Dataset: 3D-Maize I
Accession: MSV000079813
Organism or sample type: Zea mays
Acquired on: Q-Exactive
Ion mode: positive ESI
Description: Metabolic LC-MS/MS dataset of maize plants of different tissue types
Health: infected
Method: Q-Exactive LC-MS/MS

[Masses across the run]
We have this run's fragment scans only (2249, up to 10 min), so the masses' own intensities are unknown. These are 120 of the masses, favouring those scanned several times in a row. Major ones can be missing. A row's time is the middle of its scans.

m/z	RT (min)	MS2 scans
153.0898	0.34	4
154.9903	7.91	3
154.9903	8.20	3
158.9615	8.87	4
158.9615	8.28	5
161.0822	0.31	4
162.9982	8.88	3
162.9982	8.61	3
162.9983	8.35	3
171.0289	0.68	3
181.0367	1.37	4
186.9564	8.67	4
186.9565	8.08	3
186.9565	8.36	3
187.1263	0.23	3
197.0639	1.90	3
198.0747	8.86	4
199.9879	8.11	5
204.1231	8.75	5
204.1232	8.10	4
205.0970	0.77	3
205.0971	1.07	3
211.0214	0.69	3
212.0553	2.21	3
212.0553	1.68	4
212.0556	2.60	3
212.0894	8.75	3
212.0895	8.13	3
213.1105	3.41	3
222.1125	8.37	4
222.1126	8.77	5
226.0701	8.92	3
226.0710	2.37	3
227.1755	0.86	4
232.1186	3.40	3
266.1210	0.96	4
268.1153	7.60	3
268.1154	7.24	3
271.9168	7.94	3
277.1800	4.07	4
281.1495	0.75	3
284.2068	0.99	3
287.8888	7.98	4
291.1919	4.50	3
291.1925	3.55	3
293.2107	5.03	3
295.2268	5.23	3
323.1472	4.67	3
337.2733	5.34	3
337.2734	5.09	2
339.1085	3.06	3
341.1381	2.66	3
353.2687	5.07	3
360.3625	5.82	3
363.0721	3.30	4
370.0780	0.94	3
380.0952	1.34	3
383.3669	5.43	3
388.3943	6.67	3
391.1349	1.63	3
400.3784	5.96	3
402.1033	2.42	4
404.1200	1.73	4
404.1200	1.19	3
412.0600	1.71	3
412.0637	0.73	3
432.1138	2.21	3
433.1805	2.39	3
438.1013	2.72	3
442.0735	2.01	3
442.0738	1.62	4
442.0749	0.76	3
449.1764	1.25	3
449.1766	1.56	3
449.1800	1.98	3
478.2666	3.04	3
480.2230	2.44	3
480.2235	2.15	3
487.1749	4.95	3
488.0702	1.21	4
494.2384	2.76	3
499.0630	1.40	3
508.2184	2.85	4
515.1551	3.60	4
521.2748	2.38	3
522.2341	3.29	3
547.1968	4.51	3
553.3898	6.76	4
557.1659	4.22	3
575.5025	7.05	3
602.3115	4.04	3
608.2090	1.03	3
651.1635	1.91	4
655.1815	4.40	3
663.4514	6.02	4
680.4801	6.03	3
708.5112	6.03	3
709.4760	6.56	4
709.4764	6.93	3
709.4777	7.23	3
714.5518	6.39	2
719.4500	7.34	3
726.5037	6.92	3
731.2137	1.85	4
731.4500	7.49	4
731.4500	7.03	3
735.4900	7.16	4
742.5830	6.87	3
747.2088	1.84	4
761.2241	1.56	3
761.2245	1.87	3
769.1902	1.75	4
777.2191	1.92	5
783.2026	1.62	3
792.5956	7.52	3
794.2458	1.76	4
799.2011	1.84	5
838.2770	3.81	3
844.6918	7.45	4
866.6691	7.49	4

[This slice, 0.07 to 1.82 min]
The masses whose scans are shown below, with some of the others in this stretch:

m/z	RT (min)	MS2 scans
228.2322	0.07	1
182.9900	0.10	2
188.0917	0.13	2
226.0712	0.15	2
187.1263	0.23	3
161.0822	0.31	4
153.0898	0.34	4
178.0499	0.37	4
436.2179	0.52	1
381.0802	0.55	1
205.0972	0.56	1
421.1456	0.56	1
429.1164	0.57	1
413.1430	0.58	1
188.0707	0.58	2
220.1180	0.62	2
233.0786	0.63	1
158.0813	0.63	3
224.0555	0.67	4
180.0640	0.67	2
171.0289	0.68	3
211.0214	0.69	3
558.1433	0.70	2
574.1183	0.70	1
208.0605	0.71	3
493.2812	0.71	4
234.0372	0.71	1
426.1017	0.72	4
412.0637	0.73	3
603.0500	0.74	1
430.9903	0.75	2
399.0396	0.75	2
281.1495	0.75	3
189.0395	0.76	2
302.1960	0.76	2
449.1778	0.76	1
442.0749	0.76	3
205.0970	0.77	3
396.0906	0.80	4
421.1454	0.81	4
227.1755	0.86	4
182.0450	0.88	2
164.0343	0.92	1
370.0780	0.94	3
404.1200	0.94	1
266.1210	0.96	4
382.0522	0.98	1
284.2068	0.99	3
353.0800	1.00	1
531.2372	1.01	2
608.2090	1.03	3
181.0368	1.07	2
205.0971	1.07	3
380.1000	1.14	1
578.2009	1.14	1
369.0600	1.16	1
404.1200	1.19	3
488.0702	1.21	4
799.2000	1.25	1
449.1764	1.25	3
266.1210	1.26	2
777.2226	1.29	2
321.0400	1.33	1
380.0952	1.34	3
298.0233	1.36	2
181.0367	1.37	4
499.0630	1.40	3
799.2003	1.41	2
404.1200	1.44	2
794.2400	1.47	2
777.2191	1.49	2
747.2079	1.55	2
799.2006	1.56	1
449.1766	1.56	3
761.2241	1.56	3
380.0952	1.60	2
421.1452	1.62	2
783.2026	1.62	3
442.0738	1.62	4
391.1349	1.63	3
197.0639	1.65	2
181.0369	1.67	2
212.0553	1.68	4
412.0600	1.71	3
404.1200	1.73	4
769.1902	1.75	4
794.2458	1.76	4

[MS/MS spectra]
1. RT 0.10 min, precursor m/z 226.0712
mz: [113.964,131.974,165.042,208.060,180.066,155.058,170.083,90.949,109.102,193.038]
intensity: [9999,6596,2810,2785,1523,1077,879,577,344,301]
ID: Ion C10H12NO5+, likely [M+H]+ of C10H11NO5; structure open. Much of the strong signal is not assigned to this ion.

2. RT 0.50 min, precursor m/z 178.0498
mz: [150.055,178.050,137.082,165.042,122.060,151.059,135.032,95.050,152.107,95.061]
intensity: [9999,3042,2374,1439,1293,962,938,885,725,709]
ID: Best ion formula, uncertain: C9H8NO3+.
Structure candidates, most likely first:
5-Methoxyisatin, COc1ccc2c(c1)C(=O)C(=O)N2 as [M+H]+: 9%
2-Hydroxy-7-methoxy-2H-1,4-benzoxazin-3(4H)-one, COc1ccc2c(c1)OC(O)C(=O)N2 as [M+H-H2O]+: 9%
none of these: 82%
Annotated peaks:
95.050 C6H7O+ loss of C3HNO2
122.060 C7H8NO+ loss of C2O2
150.055 C8H8NO2+ loss of CO
165.042 C8H7NO3+•
178.050 C9H8NO3+ (precursor)

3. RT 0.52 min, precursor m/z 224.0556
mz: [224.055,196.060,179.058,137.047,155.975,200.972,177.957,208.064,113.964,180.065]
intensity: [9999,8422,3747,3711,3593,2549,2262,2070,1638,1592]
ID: Best ion formula, uncertain: C10H10NO5+.
Annotated peaks:
137.047 C7H7NO2+•
179.058 C9H9NO3+•
196.060 C9H10NO4+ loss of CO
224.055 C10H10NO5+ (precursor)

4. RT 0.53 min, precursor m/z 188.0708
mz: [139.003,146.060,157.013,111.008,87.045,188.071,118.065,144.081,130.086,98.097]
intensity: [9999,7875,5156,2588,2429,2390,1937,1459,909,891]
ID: Best ion formula, uncertain: C11H10NO2+. Much of the strong signal is not assigned to this ion.

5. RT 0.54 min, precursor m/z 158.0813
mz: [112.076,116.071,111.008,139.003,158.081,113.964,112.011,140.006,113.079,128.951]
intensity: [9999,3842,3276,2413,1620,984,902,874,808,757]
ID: Tentatively N-acetylproline, CC(=O)N1CCCC1C(=O)O or a related isomer (C7H11NO3, [M+H]+).
Structure candidates for C7H11NO3 [M+H]+, most likely first:
N-acetylproline, CC(=O)N1CCCC1C(=O)O: 49%
none of these: 51%
Annotated peaks:
112.076 C6H10NO+ loss of CH2O2
116.071 C5H10NO2+ loss of C2H2O
158.081 C7H12NO3+ (precursor)

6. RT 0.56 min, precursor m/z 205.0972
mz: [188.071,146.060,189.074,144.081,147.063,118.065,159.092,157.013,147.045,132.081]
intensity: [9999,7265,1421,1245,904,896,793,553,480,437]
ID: Putatively Tryptophan (C11H12N2O2, [M+H]+): NC(Cc1c[nH]c2ccccc12)C(=O)O Alternative with the same formula: O=C(O)CNCc1c[nH]c2ccccc12. (Organoheterocyclic compounds > Indoles and derivatives).
Annotated peaks:
118.065 C8H8N+ loss of C3H5NO2
132.081 C9H10N+ loss of C2H3NO2
144.081 C10H10N+ loss of CH3NO2
146.060 C9H8NO+ loss of C2H5NO
159.092 C10H11N2+ loss of CH2O2
188.071 C11H10NO2+ loss of NH3

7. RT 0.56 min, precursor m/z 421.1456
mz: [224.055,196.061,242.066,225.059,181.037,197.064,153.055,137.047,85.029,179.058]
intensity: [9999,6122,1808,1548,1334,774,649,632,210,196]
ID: Likely COc1ccc2c(c1OC)OC(OC1OC(CO)C(O)C(O)C1O)C(=O)N2O or a close isomer (C16H21NO11, [M+NH4]+). Class: Organooxygen compounds.
Annotated peaks:
153.055 C8H9O3+
181.037 C8H7NO4+•
196.061 C9H10NO4+
224.055 C10H10NO5+ loss of C6H15NO6
242.066 C10H12NO6+ loss of C6H13NO5

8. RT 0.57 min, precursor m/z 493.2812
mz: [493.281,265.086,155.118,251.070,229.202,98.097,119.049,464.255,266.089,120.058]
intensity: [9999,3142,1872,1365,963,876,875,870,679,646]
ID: Tentatively O=C1C2c3cc(ccc3OC2c2ccc(O)cc2)C2CC(O)=NCCCN1CCCCNCCCN2 or a related isomer (C28H36N4O4, [M+H]+). Class: 2-arylbenzofuran flavonoids.
Structure candidates for C28H36N4O4 [M+H]+, most likely first:
O=C1C2c3cc(ccc3OC2c2ccc(O)cc2)C2CC(O)=NCCCN1CCCCNCCCN2: 35%
O=C1CC2NCCCNCCCCN(CCCN1)C(=O)C=Cc1ccc(O)c(c1)Oc1ccc2cc1: 12%
O=C1CC2NCCCNCCCCN(CCCN1)C(=O)C1c3c(cccc32)OC1c1ccc(O)cc1: 11%
O=C1CC2NCCCCNCCCN(CCCN1)C(=O)C1c3cc2ccc3OC1c1ccc(O)cc1: 6%
none of these: 36%
Annotated peaks:
98.097 C6H12N+
119.049 C8H7O+
120.058 C8H8O+•
155.118 C8H15N2O+
229.202 C11H25N4O+
251.070 C16H11O3+
464.255 C27H34N3O4+ loss of CH3N
493.281 C28H37N4O4+ (precursor)

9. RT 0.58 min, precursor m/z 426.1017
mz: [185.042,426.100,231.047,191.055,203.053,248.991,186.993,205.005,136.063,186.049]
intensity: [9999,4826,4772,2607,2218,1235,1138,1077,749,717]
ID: Ion C16H21NNaO11+, likely [M+Na]+ of C16H21NO11; structure open. Class: Organooxygen compounds. This scan alone may not settle the call.
Structure candidates for C16H21NO11 [M+Na]+, most likely first:
COc1ccc2c(c1OC)OC(OC1OC(CO)C(O)C(O)C1O)C(=O)N2O: 38%
COc1ccc2c(c1)OC(O)(C1(O)C(O)OC(CO)C(O)C1O)C(=O)N2OC: 4%
COc1cc2c(cc1OC)N(O)C(=O)C(OC1OC(CO)C(O)C(O)C1O)O2 (in silico): 3%
COc1c(CO)ccc2c1OC(OC1OC(CO)C(O)C(O)C1O)C(=O)N2O: 3%
none of these: 52%
Annotated peaks:
185.042 C6H10NaO5+
191.055 C7H11O6+
203.053 C6H12NaO6+
231.047 C7H12NaO7+ loss of C9H9NO4
426.100 C16H21NNaO11+ (precursor)

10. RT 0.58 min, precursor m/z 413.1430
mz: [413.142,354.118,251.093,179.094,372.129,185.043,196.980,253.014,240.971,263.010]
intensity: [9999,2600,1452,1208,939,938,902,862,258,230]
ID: Formula candidates: C18H22N4NaO6+, score 0.10.

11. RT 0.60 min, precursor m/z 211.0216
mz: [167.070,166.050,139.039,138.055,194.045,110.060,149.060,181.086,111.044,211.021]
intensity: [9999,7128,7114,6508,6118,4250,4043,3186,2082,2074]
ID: Ion formula C7H8NaO6+; adduct and structure open. Another ion of the same compound would help confirm this. Much of the strong signal is not assigned to this ion.

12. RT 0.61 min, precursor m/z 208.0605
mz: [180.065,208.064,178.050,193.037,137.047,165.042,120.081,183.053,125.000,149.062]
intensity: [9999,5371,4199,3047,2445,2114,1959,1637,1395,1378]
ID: Formula candidates: C10H10NO4+, score 0.97. The first would be C10H9NO4 as [M+H]+. If C10H10NO4+: fragment formulas: 180.065 C9H10NO3+, 178.050 C9H8NO3+, 120.081 C8H10N+. Mass differences fit CO to 180.065, CH2O to 178.050.

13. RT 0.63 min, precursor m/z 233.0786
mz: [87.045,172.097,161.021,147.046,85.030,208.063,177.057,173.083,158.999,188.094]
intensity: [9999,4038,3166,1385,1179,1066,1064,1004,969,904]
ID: By mass alone: 87.045 C4H7O2+.

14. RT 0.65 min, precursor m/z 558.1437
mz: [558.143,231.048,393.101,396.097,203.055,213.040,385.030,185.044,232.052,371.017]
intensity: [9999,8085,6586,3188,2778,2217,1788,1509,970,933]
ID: Ion C21H29NNaO15+, likely [M+Na]+ of C21H29NO15; structure open.
Annotated peaks:
185.044 C6H10NaO5+
203.055 C8H11O6+
213.040 C9H9O6+
231.048 C7H12NaO7+
393.101 C13H22NaO12+ loss of C8H7NO3
558.143 C21H29NNaO15+ (precursor)

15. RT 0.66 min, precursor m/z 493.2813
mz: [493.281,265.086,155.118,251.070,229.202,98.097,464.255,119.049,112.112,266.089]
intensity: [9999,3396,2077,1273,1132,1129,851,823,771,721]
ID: Tentatively O=C1C2c3cc(ccc3OC2c2ccc(O)cc2)C2CC(O)=NCCCN1CCCCNCCCN2 or a related isomer (C28H36N4O4, [M+H]+). Class: 2-arylbenzofuran flavonoids.
Structure candidates for C28H36N4O4 [M+H]+, most likely first:
O=C1C2c3cc(ccc3OC2c2ccc(O)cc2)C2CC(O)=NCCCN1CCCCNCCCN2: 35%
O=C1CC2NCCCNCCCCN(CCCN1)C(=O)C=Cc1ccc(O)c(c1)Oc1ccc2cc1: 12%
O=C1CC2NCCCNCCCCN(CCCN1)C(=O)C1c3c(cccc32)OC1c1ccc(O)cc1: 11%
O=C1CC2NCCCCNCCCN(CCCN1)C(=O)C1c3cc2ccc3OC1c1ccc(O)cc1: 6%
none of these: 36%
Annotated peaks:
98.097 C6H12N+
112.112 C7H14N+
119.049 C8H7O+
155.118 C8H15N2O+
229.202 C11H25N4O+
265.086 C17H13O3+
464.255 C27H34N3O4+ loss of CH3N
493.281 C28H37N4O4+ (precursor)

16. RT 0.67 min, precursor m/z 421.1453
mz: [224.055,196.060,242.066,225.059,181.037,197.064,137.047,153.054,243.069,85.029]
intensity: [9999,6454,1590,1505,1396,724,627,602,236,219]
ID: Likely COc1ccc2c(c1OC)OC(OC1OC(CO)C(O)C(O)C1O)C(=O)N2O or a close isomer (C16H21NO11, [M+NH4]+). Class: Organooxygen compounds.
Annotated peaks:
153.054 C8H9O3+
181.037 C8H7NO4+•
196.060 C9H10NO4+
224.055 C10H10NO5+ loss of C6H15NO6
242.066 C10H12NO6+ loss of C6H13NO5

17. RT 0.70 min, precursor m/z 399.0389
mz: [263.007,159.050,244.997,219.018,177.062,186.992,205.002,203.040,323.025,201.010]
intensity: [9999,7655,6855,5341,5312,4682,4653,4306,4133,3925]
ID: Formula candidates: C14H17ClN2NaO6S+, score 0.09.

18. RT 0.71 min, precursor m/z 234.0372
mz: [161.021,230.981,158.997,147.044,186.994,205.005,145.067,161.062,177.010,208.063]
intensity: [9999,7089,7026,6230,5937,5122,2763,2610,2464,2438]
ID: Ion formula C9H9NNaO5+; adduct and structure open. Another ion of the same compound would help confirm this. Much of the strong signal is not assigned to this ion.

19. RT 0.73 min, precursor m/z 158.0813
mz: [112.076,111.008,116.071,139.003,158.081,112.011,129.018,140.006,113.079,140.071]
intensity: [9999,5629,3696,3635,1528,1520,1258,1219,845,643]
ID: Tentatively N-acetylproline, CC(=O)N1CCCC1C(=O)O or a related isomer (C7H11NO3, [M+H]+).
Structure candidates for C7H11NO3 [M+H]+, most likely first:
N-acetylproline, CC(=O)N1CCCC1C(=O)O: 48%
none of these: 52%
Annotated peaks:
112.076 C6H10NO+ loss of CH2O2
116.071 C5H10NO2+ loss of C2H2O
140.071 C7H10NO2+ loss of H2O
158.081 C7H12NO3+ (precursor)

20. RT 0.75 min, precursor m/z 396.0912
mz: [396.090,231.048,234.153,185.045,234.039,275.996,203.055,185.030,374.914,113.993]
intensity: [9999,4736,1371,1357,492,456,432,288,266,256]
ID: Ion C15H19NNaO10+, likely [M+Na]+ of C15H19NO10; structure open. This scan alone may not settle the call.
Structure candidates for C15H19NO10 [M+Na]+, most likely first:
DIMBOA + O-Hex, COc1ccc2c(c1)OC(OC1OC(CO)C(O)C(O)C1O)C(=O)N2O: 13%
COc1ccc2c(c1)ON(O)C(=O)C2OC1OC(CO)C(O)C(O)C1O: 3%
none of these: 84%
Annotated peaks:
185.030 C4H9O8+
185.045 C8H9O5+
231.048 C7H12NaO7+ loss of C8H7NO3
234.039 C11H8NO5+
396.090 C15H19NNaO10+ (precursor)

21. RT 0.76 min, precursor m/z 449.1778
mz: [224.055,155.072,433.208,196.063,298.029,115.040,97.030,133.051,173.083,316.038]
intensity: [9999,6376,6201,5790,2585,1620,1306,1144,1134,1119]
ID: Ion C18H29N2O11+, likely [M+NH4]+ of C18H25NO11; structure open.
Annotated peaks:
97.030 C5H5O2+
115.040 C5H7O3+
133.051 C5H9O4+
173.083 C11H11NO+•
196.063 C12H8N2O+•
224.055 C10H10NO5+
298.029 C7H10N2O11+•

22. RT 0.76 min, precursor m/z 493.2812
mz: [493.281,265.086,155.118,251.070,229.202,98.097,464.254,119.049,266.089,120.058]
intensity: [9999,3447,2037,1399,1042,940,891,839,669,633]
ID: Tentatively O=C1C2c3cc(ccc3OC2c2ccc(O)cc2)C2CC(O)=NCCCN1CCCCNCCCN2 or a related isomer (C28H36N4O4, [M+H]+). Class: 2-arylbenzofuran flavonoids.
Structure candidates for C28H36N4O4 [M+H]+, most likely first:
O=C1C2c3cc(ccc3OC2c2ccc(O)cc2)C2CC(O)=NCCCN1CCCCNCCCN2: 35%
O=C1CC2NCCCNCCCCN(CCCN1)C(=O)C=Cc1ccc(O)c(c1)Oc1ccc2cc1: 12%
O=C1CC2NCCCNCCCCN(CCCN1)C(=O)C1c3c(cccc32)OC1c1ccc(O)cc1: 11%
O=C1CC2NCCCCNCCCN(CCCN1)C(=O)C1c3cc2ccc3OC1c1ccc(O)cc1: 6%
none of these: 36%
Annotated peaks:
98.097 C6H12N+
119.049 C8H7O+
120.058 C8H8O+•
155.118 C8H15N2O+
229.202 C11H25N4O+
265.086 C17H13O3+
464.254 C27H34N3O4+ loss of CH3N
493.281 C28H37N4O4+ (precursor)

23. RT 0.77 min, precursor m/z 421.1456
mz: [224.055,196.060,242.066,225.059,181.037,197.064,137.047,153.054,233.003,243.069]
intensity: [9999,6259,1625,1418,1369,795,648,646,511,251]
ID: Likely COc1ccc2c(c1OC)OC(OC1OC(CO)C(O)C(O)C1O)C(=O)N2O or a close isomer (C16H21NO11, [M+NH4]+). Class: Organooxygen compounds.
Annotated peaks:
153.054 C8H9O3+
181.037 C8H7NO4+•
196.060 C9H10NO4+
224.055 C10H10NO5+ loss of C6H15NO6
242.066 C10H12NO6+ loss of C6H13NO5

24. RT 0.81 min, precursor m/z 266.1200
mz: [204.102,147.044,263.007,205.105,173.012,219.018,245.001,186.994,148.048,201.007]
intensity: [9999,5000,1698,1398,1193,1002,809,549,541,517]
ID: Formula candidates: C14H20NO2S+, score 0.34.

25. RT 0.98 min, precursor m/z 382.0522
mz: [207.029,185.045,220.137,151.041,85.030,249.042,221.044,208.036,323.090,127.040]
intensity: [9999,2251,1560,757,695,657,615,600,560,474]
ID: Unassigned.

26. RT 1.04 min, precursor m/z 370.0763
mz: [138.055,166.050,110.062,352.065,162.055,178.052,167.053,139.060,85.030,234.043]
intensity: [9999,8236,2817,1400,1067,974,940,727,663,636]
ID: Best ion formula, uncertain: C15H16NO10+. Another ion of the same compound would help confirm this.
Annotated peaks:
138.055 C7H8NO2+
162.055 C9H8NO2+
166.050 C8H8NO3+

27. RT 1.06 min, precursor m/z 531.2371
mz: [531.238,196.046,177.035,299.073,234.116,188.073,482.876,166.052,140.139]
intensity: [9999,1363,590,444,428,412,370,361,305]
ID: Ion formula C28H36KN4O4+; adduct and structure open. Another ion of the same compound would help confirm this.

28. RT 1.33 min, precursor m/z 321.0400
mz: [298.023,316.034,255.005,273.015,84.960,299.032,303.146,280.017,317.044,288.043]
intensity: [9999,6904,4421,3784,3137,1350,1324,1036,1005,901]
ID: Reads as calcium adduct ion (CaC12H13N2O6+).

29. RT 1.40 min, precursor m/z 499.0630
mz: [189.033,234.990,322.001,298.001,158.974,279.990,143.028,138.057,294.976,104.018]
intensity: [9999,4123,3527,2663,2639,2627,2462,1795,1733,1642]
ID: Likely metal adduct ion.

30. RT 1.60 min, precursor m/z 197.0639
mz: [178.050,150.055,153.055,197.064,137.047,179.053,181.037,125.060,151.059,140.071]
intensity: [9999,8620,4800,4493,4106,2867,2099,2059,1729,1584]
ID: Ion C9H10NO4+, likely [M+H]+ of C9H9NO4; structure open. What was isolated is the M+1 isotope of that ion.

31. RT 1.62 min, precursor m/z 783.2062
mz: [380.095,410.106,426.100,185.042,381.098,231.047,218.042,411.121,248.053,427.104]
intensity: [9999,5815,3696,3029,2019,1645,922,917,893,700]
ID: Best ion formula, uncertain: C31H40N2NaO20+. Another ion of the same compound would help confirm this.
Annotated peaks:
185.042 C6H10NaO5+
218.042 C9H9NNaO4+
248.053 C10H11NNaO5+
380.095 C15H19NNaO9+
426.100 C25H16NO6+

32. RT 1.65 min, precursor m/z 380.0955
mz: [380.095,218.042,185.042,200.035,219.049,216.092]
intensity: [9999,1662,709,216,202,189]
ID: Likely HMBOA + O-Hex, COc1ccc2c(c1)OC(OC1OC(CO)C(O)C(O)C1O)C(=O)N2 or a close isomer (C15H19NO9, [M+Na]+).
Annotated peaks:
185.042 C6H10NaO5+ loss of C9H9NO4
200.035 C11H6NO3+
218.042 C9H9NNaO4+ loss of C6H10O5
219.049 C6H12NaO7+ loss of C9H7NO2
380.095 C15H19NNaO9+ (precursor)

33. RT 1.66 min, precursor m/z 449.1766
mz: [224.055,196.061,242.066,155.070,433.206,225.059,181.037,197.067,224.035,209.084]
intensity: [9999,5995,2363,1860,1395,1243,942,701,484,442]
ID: Ion C18H29N2O11+, likely [M+NH4]+ of C18H25NO11; structure open.
Annotated peaks:
155.070 C8H11O3+
196.061 C9H10NO4+
224.055 C10H10NO5+
242.066 C10H12NO6+

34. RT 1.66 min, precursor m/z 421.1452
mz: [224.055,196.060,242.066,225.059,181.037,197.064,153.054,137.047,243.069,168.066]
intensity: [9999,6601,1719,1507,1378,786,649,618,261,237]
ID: Likely COc1ccc2c(c1OC)OC(OC1OC(CO)C(O)C(O)C1O)C(=O)N2O or a close isomer (C16H21NO11, [M+NH4]+). Class: Organooxygen compounds.
Annotated peaks:
153.054 C8H9O3+
181.037 C8H7NO4+•
196.060 C9H10NO4+
224.055 C10H10NO5+ loss of C6H15NO6
242.066 C10H12NO6+ loss of C6H13NO5

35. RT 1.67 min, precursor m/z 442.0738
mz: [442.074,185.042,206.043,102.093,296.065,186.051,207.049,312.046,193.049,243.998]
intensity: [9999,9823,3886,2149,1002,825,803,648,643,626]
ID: Best ion formula, uncertain: C16H21KNO11+. Another ion of the same compound would help confirm this.

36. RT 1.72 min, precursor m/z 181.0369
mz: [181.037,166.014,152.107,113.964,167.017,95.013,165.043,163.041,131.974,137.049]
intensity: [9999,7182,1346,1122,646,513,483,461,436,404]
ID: Reads as calcium adduct ion (CaC2H11N3O4+).

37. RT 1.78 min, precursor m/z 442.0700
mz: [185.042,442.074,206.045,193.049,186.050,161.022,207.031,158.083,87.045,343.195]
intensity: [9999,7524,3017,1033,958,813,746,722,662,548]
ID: Formula candidates: C20H16N3O7S+, score 0.36.

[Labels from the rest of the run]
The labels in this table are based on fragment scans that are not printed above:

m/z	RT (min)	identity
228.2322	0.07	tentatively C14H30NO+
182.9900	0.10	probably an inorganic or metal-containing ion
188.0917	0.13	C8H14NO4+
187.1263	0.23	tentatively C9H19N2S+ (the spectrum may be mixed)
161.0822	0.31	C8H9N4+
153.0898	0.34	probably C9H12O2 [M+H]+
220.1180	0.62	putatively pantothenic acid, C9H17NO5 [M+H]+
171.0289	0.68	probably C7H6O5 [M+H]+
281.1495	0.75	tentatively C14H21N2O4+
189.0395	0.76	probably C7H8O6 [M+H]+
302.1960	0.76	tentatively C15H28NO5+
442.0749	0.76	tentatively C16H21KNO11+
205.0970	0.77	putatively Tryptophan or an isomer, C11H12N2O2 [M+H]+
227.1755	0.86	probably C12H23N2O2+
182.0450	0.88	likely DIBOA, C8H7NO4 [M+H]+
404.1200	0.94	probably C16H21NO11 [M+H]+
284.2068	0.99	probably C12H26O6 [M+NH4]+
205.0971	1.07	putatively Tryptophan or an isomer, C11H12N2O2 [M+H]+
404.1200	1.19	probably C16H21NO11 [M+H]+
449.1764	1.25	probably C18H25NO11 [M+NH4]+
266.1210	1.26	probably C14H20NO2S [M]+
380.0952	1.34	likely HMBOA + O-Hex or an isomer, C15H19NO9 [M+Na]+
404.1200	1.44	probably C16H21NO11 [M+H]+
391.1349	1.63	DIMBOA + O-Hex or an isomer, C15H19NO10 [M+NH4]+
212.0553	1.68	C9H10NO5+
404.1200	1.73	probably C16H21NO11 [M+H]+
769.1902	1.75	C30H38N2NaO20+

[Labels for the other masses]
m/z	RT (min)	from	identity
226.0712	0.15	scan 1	probably C10H11NO5 [M+H]+ (the spectrum may be mixed)
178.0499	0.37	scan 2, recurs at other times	tentatively C9H8NO3+ (perhaps background, or a peak's tail)
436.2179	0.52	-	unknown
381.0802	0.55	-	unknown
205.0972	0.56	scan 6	putatively Tryptophan or an isomer, C11H12N2O2 [M+H]+
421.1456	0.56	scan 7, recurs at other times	likely COc1ccc2c(c1OC)OC(OC1OC(CO)C(O)C(O)C1O)C(=O)N2O or an isomer, C16H21NO11 [M+NH4]+ (perhaps background, or a peak's tail)
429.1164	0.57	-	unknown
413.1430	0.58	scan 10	unknown
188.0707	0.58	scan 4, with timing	probably [M+H-NH3]+ of the molecule that gives 205.0972 (putatively Tryptophan or an isomer)
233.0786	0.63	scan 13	unknown
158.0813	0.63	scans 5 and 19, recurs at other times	tentatively N-acetylproline or an isomer, C7H11NO3 [M+H]+ (perhaps background, or a peak's tail)
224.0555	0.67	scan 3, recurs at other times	tentatively C10H10NO5+ (perhaps background, or a peak's tail)
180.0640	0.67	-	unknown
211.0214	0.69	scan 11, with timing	probably [M+Na]+ of the molecule that gives 189.0395 (C7H8O6)
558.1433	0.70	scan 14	probably C21H29NO15 [M+Na]+
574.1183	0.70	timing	probably [M+K]+ of the molecule that gives 558.1433 (C21H29NO15)
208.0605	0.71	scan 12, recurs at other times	unknown (perhaps background, or a peak's tail)
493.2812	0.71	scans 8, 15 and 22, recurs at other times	tentatively O=C1C2c3cc(ccc3OC2c2ccc(O)cc2)C2CC(O)=NCCCN1CCCCNCCCN2 or an isomer, C28H36N4O4 [M+H]+ (perhaps background, or a peak's tail)
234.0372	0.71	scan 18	probably C9H9NNaO5+ (the spectrum may be mixed)
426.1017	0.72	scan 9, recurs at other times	probably C16H21NO11 [M+Na]+ (perhaps background, or a peak's tail)
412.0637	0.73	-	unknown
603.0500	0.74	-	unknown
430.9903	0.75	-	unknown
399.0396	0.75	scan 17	unknown
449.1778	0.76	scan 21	probably C18H25NO11 [M+NH4]+
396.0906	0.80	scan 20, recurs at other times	probably C15H19NO10 [M+Na]+ (perhaps background, or a peak's tail)
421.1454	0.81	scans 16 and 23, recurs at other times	likely COc1ccc2c(c1OC)OC(OC1OC(CO)C(O)C(O)C1O)C(=O)N2O or an isomer, C16H21NO11 [M+NH4]+ (perhaps background, or a peak's tail)
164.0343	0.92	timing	probably [M+H-H2O]+ of the molecule that gives 182.0450 (likely DIBOA)
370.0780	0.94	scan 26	tentatively C15H16NO10+
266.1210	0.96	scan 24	unknown
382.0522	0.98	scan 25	unknown
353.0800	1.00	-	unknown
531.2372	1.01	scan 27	probably C28H36KN4O4+
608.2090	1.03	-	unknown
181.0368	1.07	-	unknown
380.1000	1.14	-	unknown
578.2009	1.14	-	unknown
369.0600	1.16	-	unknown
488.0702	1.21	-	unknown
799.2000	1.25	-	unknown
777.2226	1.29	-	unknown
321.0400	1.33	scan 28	probably a calcium adduct ion
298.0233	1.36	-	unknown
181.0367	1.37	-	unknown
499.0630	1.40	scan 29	probably a metal adduct ion
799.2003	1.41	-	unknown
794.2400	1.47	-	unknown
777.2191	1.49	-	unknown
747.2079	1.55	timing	probably [2M+H]+ of the molecule that gives 391.1349 (DIMBOA + O-Hex or an isomer)
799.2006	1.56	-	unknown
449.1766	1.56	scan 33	probably C18H25NO11 [M+NH4]+
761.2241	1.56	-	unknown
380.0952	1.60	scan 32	likely HMBOA + O-Hex or an isomer, C15H19NO9 [M+Na]+
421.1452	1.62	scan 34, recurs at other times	likely COc1ccc2c(c1OC)OC(OC1OC(CO)C(O)C(O)C1O)C(=O)N2O or an isomer, C16H21NO11 [M+NH4]+ (perhaps background, or a peak's tail)
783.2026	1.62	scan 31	tentatively C31H40N2NaO20+
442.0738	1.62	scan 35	tentatively C16H21KNO11+
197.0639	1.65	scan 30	perhaps an isotope peak of C9H10NO4+
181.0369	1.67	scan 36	probably a calcium adduct ion
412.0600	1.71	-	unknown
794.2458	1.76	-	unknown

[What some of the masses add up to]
- At 0.56 min, 2 masses probably come from one molecule, putatively Tryptophan or an isomer (C11H12N2O2): 205.0972 [M+H]+ and 188.0707 [M+H-NH3]+.
- At 0.70 min, 2 masses probably come from one molecule, C21H29NO15: 558.1433 [M+Na]+ and 574.1183 [M+K]+.
- At 0.76 min, 2 masses probably come from one molecule, C7H8O6: 189.0395 [M+H]+ and 211.0214 [M+Na]+.
- At 0.88 min, 2 masses probably come from one molecule, likely DIBOA (C8H7NO4): 182.0450 [M+H]+ and 164.0343 [M+H-H2O]+.
- At 1.63 min, 2 masses probably come from one molecule, DIMBOA + O-Hex or an isomer (C15H19NO10): 391.1349 [M+NH4]+ and 747.2079 [2M+H]+.